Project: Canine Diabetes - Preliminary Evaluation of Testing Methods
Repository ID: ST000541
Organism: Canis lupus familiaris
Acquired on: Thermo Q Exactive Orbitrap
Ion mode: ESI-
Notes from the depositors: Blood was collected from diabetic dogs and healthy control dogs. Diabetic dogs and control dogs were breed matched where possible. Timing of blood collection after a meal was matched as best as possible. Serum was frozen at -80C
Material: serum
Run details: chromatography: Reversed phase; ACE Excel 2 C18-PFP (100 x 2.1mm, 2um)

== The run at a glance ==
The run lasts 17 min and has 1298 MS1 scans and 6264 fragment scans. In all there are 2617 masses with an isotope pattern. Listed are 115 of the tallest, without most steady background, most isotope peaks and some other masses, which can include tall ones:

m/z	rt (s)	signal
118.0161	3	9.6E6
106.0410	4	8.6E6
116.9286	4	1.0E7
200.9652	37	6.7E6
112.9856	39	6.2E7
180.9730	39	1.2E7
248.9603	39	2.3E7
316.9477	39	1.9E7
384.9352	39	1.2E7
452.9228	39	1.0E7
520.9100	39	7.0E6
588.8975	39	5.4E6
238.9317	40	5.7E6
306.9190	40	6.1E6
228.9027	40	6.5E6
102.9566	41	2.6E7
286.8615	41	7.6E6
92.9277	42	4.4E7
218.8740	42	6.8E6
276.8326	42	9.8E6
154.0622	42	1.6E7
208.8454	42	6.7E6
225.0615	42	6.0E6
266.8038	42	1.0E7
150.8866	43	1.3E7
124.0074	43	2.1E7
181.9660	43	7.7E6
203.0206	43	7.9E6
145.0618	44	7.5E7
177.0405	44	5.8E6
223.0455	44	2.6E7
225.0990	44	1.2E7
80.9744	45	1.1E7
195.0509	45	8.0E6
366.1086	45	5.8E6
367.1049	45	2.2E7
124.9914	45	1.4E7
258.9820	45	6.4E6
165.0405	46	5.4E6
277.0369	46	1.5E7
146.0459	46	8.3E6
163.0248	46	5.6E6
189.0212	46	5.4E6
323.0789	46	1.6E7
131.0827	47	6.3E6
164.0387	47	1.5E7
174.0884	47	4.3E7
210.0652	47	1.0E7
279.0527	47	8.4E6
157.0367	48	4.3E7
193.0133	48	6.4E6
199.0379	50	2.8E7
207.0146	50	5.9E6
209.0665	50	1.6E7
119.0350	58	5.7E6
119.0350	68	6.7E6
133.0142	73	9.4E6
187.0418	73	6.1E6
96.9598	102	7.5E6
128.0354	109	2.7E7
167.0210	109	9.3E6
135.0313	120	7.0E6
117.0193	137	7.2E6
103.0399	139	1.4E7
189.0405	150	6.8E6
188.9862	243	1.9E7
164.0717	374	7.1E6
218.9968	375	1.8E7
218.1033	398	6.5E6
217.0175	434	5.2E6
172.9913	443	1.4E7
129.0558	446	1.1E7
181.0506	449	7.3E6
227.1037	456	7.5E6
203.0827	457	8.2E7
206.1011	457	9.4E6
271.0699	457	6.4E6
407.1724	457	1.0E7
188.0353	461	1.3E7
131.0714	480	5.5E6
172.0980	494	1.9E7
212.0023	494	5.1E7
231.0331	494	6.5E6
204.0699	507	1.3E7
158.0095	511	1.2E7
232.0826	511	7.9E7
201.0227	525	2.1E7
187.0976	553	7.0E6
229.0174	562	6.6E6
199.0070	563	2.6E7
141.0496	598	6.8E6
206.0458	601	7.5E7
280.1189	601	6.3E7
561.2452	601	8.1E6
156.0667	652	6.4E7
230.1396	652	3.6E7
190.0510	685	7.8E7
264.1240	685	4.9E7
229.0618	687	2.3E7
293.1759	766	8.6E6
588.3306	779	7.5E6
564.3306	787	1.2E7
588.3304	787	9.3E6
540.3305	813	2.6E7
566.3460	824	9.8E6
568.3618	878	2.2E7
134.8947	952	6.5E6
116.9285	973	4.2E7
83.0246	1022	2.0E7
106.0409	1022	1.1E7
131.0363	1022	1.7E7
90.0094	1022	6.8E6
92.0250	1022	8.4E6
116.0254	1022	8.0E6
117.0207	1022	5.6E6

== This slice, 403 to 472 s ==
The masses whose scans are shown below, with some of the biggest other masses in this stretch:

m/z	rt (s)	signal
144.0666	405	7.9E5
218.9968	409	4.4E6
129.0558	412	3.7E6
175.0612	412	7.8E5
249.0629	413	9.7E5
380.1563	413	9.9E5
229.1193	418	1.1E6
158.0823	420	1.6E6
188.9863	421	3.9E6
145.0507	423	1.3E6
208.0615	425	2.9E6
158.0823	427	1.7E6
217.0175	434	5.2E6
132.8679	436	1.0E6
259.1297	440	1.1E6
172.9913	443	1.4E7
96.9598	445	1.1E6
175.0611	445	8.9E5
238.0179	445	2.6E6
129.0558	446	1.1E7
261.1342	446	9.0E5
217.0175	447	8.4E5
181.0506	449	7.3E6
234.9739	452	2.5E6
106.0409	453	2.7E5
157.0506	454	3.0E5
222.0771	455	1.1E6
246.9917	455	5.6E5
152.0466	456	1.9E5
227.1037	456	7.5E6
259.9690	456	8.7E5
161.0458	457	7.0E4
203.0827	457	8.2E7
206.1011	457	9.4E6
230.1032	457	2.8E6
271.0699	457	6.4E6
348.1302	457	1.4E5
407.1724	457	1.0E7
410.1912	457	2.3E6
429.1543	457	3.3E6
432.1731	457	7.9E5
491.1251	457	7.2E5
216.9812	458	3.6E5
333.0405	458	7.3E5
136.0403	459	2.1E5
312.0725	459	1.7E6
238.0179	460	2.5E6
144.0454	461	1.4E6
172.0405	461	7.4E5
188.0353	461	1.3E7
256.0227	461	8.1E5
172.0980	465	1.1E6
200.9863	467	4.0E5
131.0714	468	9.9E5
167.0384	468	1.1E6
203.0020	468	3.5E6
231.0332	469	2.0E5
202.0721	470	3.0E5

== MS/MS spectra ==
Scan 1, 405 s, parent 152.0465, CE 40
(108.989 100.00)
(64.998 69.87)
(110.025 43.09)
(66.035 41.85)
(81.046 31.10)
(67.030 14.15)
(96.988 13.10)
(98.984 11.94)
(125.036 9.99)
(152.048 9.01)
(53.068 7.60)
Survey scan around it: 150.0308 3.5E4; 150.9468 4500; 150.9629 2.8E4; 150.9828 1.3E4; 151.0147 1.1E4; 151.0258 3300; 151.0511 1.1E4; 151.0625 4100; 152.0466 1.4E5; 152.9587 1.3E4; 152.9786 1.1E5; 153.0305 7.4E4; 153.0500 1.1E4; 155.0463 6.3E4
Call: Best ion formula, uncertain: C6H6N3O2-. Some main peaks are unassigned, so the spectrum may be mixed.

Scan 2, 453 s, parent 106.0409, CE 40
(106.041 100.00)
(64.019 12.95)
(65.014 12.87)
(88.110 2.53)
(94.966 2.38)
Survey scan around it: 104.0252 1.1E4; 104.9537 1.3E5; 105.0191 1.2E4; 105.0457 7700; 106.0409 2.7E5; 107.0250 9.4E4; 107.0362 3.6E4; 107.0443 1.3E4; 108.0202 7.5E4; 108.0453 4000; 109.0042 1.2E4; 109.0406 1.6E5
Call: C5H4N3-; most likely C5H5N3 as [M-H]-. No structure assigned.
Peak formulas, by exact mass: 106.041 = precursor; 65.014 = C3HN2-; 64.019 = C4H2N-
Ranked candidates for C5H5N3 [M-H]-: 0.14 5H-imidazo[1,2-b]pyrazole, c1cn2[nH]ccc2n1; 0.86 not listed

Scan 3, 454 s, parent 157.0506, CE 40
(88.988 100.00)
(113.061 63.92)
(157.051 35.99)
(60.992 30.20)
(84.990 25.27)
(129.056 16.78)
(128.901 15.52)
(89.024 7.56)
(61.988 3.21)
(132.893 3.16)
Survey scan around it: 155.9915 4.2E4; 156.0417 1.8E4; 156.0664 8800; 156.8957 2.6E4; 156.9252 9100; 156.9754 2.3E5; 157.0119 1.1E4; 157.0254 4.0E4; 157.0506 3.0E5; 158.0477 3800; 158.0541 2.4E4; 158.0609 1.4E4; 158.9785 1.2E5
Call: C7H9O4-; most likely C7H10O4 as [M-H]-. No structure assigned.
Peak formulas, by exact mass: 157.051 = precursor; 129.056 = C6H9O3-; 113.061 = C6H9O2-; 89.024 = C3H5O3-; 88.988 = C2HO4-; 60.992 = CHO3-

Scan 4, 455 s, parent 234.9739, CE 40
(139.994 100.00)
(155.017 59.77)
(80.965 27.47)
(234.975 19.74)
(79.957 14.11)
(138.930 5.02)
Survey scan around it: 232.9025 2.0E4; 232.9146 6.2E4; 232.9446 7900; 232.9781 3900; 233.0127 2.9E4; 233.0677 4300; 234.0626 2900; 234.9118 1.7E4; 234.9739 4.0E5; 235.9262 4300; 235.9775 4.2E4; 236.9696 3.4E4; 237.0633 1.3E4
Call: C7H7O5S2-; most likely C7H8O5S2 as [M-H]-. No structure assigned. Likely class: Organic sulfuric acids and derivatives.
Peak formulas, by exact mass: 234.975 = precursor; 155.017 = C7H7O2S-; 139.994 = C6H4O2S-•; 80.965 = HO3S-

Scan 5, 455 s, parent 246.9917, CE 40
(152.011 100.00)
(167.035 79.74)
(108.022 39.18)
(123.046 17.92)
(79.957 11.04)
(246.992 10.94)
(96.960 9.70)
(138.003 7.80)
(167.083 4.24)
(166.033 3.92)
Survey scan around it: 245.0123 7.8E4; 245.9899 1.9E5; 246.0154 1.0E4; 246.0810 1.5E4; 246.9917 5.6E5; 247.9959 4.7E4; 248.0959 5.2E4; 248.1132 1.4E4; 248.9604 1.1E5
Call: C8H7O7S-; most likely C8H8O7S as [M-H]-. No structure assigned. Likely class: Benzene and substituted derivatives.
Peak formulas, by exact mass: 246.992 = precursor; 167.035 = C8H7O4-; 152.011 = C7H4O4-•; 123.046 = C7H7O2-; 108.022 = C6H4O2-•; 96.960 = HO4S-
Ranked candidates for C8H8O7S [M-H]-: 0.19 vanillic acid sulfateacid lactone, COc1cc(C(=O)O)ccc1OS(=O)(=O)O; 0.16 4-methoxy-3-(sulfooxy)benzoic acid, COc1ccc(C(=O)O)cc1OS(=O)(=O)O; 0.65 not listed

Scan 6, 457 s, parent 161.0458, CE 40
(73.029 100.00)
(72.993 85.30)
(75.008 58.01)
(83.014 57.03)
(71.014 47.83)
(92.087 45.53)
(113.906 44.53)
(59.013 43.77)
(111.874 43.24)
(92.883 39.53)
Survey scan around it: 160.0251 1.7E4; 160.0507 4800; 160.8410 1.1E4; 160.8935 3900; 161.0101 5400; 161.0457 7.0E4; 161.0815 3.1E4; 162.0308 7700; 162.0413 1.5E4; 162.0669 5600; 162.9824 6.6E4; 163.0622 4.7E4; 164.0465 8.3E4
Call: The ion is C6H9O5-.
Peak formulas, by exact mass: 83.014 = C4H3O2-; 75.008 = C2H3O3-; 73.029 = C3H5O2-; 72.993 = C2HO3-; 71.014 = C3H3O2-; 59.013 = C2H3O2-

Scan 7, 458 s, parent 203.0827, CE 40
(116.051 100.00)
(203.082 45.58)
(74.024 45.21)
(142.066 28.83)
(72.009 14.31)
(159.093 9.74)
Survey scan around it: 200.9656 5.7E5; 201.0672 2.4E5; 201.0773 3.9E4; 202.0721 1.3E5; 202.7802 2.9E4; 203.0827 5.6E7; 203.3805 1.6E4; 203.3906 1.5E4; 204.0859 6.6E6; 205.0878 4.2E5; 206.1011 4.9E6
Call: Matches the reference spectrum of Tryptophan. Formula C11H12N2O2, ion [M-H]-, structure NC(Cc1c[nH]c2ccccc12)C(=O)O.
Peak formulas, by exact mass: 203.082 = precursor; 159.093 = C10H11N2-; 142.066 = C10H8N-; 116.051 = C8H6N-; 74.024 = C2H4NO2- glycinate; 72.009 = C2H2NO2-

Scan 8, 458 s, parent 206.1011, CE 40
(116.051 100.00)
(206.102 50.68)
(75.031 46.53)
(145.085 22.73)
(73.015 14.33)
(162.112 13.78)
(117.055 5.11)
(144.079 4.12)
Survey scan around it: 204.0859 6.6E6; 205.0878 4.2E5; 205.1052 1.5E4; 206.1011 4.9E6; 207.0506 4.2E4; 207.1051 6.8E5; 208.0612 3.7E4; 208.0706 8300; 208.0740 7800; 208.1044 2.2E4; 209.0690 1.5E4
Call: Mass differences fit CO2 to 162.112.

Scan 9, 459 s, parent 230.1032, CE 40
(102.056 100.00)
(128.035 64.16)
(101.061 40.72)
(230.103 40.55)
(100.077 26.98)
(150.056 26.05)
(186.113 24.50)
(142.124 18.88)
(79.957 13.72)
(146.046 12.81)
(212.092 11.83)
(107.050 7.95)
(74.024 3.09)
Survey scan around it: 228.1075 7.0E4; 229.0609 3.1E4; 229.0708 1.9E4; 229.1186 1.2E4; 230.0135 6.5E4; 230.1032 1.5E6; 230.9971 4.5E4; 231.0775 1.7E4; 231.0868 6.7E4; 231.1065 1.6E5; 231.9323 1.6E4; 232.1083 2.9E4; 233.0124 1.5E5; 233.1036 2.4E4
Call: C10H16NO5-; most likely C10H17NO5 as [M-H]-. No structure assigned.
Peak formulas, by exact mass: 230.103 = precursor; 212.092 = C10H14NO4-; 186.113 = C9H16NO3-; 150.056 = C8H8NO2-; 146.046 = C5H8NO4-; 142.124 = C8H16NO-; 128.035 = C5H6NO3-; 107.050 = C7H7O-; 102.056 = C4H8NO2-; 101.061 = C5H9O2-; 100.077 = C5H10NO-
Ranked candidates for C10H17NO5 [M-H]-: 0.25 CC(C)CC(=O)NC(CCC(=O)O)C(=O)O; 0.09 Glu-C5:0, CCCCC(=O)NC(CCC(=O)O)C(=O)O (in silico); 0.05 2-(2-methylbutanoylamino)pentanedioic acid, CCC(C)C(=O)NC(CCC(=O)O)C(=O)O; 0.61 not listed

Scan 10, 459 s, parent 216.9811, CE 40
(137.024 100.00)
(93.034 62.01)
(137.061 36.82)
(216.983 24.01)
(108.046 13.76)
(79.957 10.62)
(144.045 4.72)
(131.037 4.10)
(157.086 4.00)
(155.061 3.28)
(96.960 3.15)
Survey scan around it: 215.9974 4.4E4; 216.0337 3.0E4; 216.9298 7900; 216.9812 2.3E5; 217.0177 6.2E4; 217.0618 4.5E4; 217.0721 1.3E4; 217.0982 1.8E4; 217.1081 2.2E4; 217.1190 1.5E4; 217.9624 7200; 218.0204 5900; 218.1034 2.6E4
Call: C7H5O6S-; most likely C7H6O6S as [M-H]-. No structure assigned. Likely class: Organic sulfuric acids and derivatives.
Peak formulas, by exact mass: 216.983 = precursor; 137.024 = C7H5O3-; 93.034 = C6H5O-

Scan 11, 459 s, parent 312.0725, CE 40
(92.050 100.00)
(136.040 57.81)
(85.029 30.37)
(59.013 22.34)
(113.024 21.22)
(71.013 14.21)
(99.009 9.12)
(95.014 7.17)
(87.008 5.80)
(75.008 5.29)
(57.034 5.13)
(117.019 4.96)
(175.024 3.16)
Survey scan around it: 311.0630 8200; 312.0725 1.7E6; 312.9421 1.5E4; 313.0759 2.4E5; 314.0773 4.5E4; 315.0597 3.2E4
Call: Level 3: related to the [M-H]- ion of Acetaminophen glucuronide, CC(=O)Nc1ccc(OC2OC(C(=O)O)C(O)C(O)C2O)cc1, with -CH2 (-14.0157 Da). (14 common, 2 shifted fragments) Formula C13H15NO8, [M-H]-. Treat the relationship as a lead only.
Peak formulas, by exact mass: 175.024 = C6H7O6-; 136.040 = C7H6NO2-; 117.019 = C4H5O4-; 113.024 = C5H5O3-; 99.009 = C4H3O3-; 95.014 = C5H3O2-; 87.008 = C3H3O3-; 85.029 = C4H5O2-; 75.008 = C2H3O3-; 71.013 = C3H3O2-; 59.013 = C2H3O2-; 57.034 = C3H5O-

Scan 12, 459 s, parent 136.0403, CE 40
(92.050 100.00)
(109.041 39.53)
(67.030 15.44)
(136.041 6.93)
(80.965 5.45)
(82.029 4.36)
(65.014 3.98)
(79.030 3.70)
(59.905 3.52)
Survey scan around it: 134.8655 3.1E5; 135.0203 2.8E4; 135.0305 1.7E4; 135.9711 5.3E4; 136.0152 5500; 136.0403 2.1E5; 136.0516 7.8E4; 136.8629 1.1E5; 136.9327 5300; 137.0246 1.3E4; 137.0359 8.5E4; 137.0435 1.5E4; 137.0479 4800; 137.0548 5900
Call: Elutes with scan 11, whose fragments include this mass, so it may be a piece formed before the scan. Going by this scan only: C7H6NO2-; most likely C7H7NO2 as [M-H]-. No structure assigned.
Peak formulas, by exact mass: 136.041 = precursor; 92.050 = C6H6N-; 82.029 = C4H4NO-
Ranked candidates for C7H7NO2 [M-H]-: 0.22 2-Aminobenzoic acid, Nc1ccccc1C(=O)O; 0.06 phenylcarbamic acid, O=C(O)Nc1ccccc1; 0.04 4-aminobenzoic acid, Nc1ccc(C(=O)O)cc1; 0.04 3-Pyridylacetic acid, O=C(O)Cc1cccnc1; 0.64 not listed

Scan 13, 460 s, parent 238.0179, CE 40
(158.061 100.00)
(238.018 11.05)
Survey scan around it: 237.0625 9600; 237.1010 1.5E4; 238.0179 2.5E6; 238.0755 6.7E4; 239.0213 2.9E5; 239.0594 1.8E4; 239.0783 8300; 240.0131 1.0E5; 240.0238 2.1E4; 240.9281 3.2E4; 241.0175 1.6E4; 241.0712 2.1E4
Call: C10H8NO4S-; most likely C10H9NO4S as [M-H]-. No structure assigned.
Peak formulas, by exact mass: 238.018 = precursor; 158.061 = C10H8NO-

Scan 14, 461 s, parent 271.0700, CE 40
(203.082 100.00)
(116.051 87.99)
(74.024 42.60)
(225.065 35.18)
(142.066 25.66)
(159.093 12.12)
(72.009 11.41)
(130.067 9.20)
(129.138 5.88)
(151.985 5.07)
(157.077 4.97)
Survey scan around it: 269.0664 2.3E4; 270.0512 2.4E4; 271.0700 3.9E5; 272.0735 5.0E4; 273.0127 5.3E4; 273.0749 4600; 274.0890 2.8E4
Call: Comes out with scan 7, and the two masses fit one molecule, C11H12N2O2, as [M-H]- there and [M-H+HCOONa]- here. The ion is then C12H12N2NaO4-.
Peak formulas, by exact mass: 225.065 = C11H10N2NaO2-; 203.082 = C11H11N2O2-; 159.093 = C10H11N2-; 157.077 = C10H9N2-; 142.066 = C10H8N-; 130.067 = C9H8N-; 116.051 = C8H6N-; 74.024 = C2H4NO2-; 72.009 = C2H2NO2-

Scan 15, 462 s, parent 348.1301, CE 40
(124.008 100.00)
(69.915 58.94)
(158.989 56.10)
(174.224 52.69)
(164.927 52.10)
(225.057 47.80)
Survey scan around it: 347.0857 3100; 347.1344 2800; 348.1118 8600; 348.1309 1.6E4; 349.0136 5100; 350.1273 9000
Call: The ion is C14H22NO9-. This scan alone may not settle the call. Some main peaks are unassigned, so the spectrum may be mixed.

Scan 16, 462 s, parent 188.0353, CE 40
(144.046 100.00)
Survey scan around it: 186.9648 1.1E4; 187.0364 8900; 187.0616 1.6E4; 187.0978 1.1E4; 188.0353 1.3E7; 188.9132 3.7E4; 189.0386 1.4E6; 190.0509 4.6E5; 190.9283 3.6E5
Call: C10H6NO3-; most likely C10H7NO3 as [M-H]-. No structure assigned.
Peak formulas, by exact mass: 144.046 = C9H6NO-
Ranked candidates for C10H7NO3 [M-H]-: 0.36 Kynurenic acid, O=C(O)c1cc(=O)c2ccccc2[nH]1; 0.04 4-oxo-1H-quinoline-3-carboxylic acid, O=C(O)c1cnc2ccccc2c1O; 0.60 not listed

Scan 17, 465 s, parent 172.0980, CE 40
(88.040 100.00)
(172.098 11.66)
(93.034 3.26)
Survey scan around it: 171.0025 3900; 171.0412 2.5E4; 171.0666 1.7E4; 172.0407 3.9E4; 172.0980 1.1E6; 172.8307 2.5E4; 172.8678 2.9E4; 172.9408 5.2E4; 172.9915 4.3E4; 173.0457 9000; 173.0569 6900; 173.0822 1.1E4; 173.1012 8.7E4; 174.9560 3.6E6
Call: C8H14NO3-; most likely C8H15NO3 as [M-H]-. No structure assigned. Likely class: Carboxylic acids and derivatives.
Peak formulas, by exact mass: 172.098 = precursor; 88.040 = C3H6NO2-

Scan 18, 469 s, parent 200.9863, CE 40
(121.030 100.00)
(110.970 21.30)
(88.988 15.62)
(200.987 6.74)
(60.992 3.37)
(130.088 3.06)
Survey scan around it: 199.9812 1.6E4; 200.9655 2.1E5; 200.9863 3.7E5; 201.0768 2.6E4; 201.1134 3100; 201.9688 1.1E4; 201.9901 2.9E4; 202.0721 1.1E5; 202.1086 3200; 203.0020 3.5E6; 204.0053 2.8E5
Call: C7H5O5S-; most likely C7H6O5S as [M-H]-. No structure assigned.
Peak formulas, by exact mass: 200.987 = precursor; 121.030 = C7H5O2-; 88.988 = C2HO4-
Ranked candidates for C7H6O5S [M-H]-: 0.13 benzoic acid sulfate, O=C(OS(=O)(=O)O)c1ccccc1; 0.04 O=Cc1cccc(OS(=O)(=O)O)c1; 0.83 not listed

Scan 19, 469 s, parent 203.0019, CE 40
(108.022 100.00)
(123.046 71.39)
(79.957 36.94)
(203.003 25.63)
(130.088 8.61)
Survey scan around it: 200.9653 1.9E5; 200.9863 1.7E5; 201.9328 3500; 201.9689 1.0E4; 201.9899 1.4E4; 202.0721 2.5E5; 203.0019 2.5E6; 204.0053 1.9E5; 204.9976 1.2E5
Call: C7H7O5S-; most likely C7H8O5S as [M-H]-. No structure assigned.
Peak formulas, by exact mass: 203.003 = precursor; 123.046 = C7H7O2-; 108.022 = C6H4O2-•
Ranked candidates for C7H8O5S [M-H]-: 0.26 2-Methoxyphenol sulfate, COc1ccccc1OS(=O)(=O)O; 0.07 3-Methoxyphenol sulfate, COc1cccc(OS(=O)(=O)O)c1; 0.67 not listed

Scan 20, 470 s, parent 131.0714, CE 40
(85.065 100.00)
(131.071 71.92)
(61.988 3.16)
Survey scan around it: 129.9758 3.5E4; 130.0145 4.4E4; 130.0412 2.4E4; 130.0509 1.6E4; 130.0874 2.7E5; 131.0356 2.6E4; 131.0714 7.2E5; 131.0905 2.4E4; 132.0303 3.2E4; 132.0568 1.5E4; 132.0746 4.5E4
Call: The ion is C6H11O3-.
Peak formulas, by exact mass: 131.071 = precursor; 85.065 = C5H9O-

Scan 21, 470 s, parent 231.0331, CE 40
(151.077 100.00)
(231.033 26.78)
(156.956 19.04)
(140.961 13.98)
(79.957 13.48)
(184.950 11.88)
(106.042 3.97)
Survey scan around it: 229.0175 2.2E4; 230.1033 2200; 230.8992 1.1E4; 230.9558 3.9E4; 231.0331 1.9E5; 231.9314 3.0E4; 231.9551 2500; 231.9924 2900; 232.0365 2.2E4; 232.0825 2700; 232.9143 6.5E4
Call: C9H11O5S-; most likely C9H12O5S as [M-H]-. No structure assigned. Likely class: Organic sulfuric acids and derivatives.
Peak formulas, by exact mass: 231.033 = precursor; 151.077 = C9H11O2-

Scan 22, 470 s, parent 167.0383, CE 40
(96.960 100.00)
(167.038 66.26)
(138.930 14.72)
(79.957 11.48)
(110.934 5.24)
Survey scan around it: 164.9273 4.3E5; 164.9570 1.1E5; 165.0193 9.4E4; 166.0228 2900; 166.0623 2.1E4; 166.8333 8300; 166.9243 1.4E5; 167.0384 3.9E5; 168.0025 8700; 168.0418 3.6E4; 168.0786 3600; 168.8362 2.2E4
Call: C5H11O4S-; most likely C5H12O4S as [M-H]-. No structure assigned. Likely class: Organic sulfuric acids and derivatives.
Peak formulas, by exact mass: 167.038 = precursor; 96.960 = HO4S-
Ranked candidates for C5H12O4S [M-H]-: 0.13 1-pentanol sulfate, CCCCCOS(=O)(=O)O; 0.87 not listed

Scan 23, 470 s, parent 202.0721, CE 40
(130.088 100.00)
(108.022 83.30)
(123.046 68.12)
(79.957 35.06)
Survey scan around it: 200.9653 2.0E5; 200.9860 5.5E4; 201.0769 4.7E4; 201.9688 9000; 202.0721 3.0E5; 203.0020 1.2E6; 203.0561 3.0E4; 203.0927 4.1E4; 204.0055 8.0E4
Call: C8H12NO5-; most likely C8H13NO5 as [M-H]-. No structure assigned. Likely class: Carboxylic acids and derivatives.
Peak formulas, by exact mass: 130.088 = C6H12NO2-; 123.046 = C7H7O2-; 108.022 = C6H4O2-•

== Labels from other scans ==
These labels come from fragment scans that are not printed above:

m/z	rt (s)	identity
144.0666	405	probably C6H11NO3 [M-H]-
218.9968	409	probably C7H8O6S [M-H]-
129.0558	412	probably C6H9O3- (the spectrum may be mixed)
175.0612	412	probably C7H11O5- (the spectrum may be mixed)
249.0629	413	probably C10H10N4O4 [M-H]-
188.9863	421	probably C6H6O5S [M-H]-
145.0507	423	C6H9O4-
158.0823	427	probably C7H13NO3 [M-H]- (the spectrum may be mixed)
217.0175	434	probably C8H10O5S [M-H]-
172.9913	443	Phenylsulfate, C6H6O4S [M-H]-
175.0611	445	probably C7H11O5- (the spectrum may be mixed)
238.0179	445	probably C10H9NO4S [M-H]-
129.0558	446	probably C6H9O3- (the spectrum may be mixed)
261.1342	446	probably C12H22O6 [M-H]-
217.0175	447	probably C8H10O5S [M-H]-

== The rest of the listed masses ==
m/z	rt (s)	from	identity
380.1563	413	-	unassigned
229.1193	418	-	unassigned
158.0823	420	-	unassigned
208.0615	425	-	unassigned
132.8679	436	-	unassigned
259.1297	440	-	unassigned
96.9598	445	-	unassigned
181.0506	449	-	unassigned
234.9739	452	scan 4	probably C7H8O5S2 [M-H]-
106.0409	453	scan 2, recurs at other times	probably C5H5N3 [M-H]- (perhaps background, or a peak's tail)
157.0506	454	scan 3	probably C7H10O4 [M-H]-
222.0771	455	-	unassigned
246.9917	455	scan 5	probably C8H8O7S [M-H]-
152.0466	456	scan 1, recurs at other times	tentatively C6H6N3O2- (the spectrum may be mixed) (perhaps background, or a peak's tail)
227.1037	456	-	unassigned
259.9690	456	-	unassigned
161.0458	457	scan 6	C6H9O5-
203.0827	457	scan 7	putatively Tryptophan, C11H12N2O2 [M-H]-
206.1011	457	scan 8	unassigned
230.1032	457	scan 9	probably C10H17NO5 [M-H]-
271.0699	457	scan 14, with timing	probably [M-H+HCOONa]- of the molecule that gives 203.0827 (putatively Tryptophan)
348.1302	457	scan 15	probably C14H22NO9- (the spectrum may be mixed)
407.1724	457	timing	probably [2M-H]- of the molecule that gives 203.0827 (putatively Tryptophan)
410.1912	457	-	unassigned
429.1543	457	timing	probably [2M+Na-2H]- of the molecule that gives 203.0827 (putatively Tryptophan)
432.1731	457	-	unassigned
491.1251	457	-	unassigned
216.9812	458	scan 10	probably C7H6O6S [M-H]-
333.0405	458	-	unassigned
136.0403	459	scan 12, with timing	C7H6NO2-, probably an in-source fragment of the molecule that gives 312.0725 (C13H15NO8)
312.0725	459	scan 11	probably C13H15NO8 [M-H]-
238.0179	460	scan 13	probably C10H9NO4S [M-H]-
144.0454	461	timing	probably an in-source fragment of the molecule that gives 188.0353 (C10H7NO3)
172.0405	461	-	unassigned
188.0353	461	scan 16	probably C10H7NO3 [M-H]-
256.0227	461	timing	probably [M-H+HCOONa]- of the molecule that gives 188.0353 (C10H7NO3)
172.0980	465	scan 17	probably C8H15NO3 [M-H]-
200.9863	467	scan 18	probably C7H6O5S [M-H]-
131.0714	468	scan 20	C6H11O3-
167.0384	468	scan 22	probably C5H12O4S [M-H]-
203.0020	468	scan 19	probably C7H8O5S [M-H]-
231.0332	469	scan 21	probably C9H12O5S [M-H]-
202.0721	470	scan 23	probably C8H13NO5 [M-H]-

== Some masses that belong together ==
- At 457 s, 4 masses probably come from one molecule, putatively Tryptophan (C11H12N2O2): 203.0827 [M-H]-, 271.0699 [M-H+HCOONa]-, 407.1724 [2M-H]- and 429.1543 [2M+Na-2H]-.
- At 459 s, 2 masses probably come from one molecule, C13H15NO8: 312.0725 [M-H]- and 136.0403 fragment.
- At 461 s, 3 masses probably come from one molecule, C10H7NO3: 188.0353 [M-H]-, 256.0227 [M-H+HCOONa]- and 144.0454 fragment.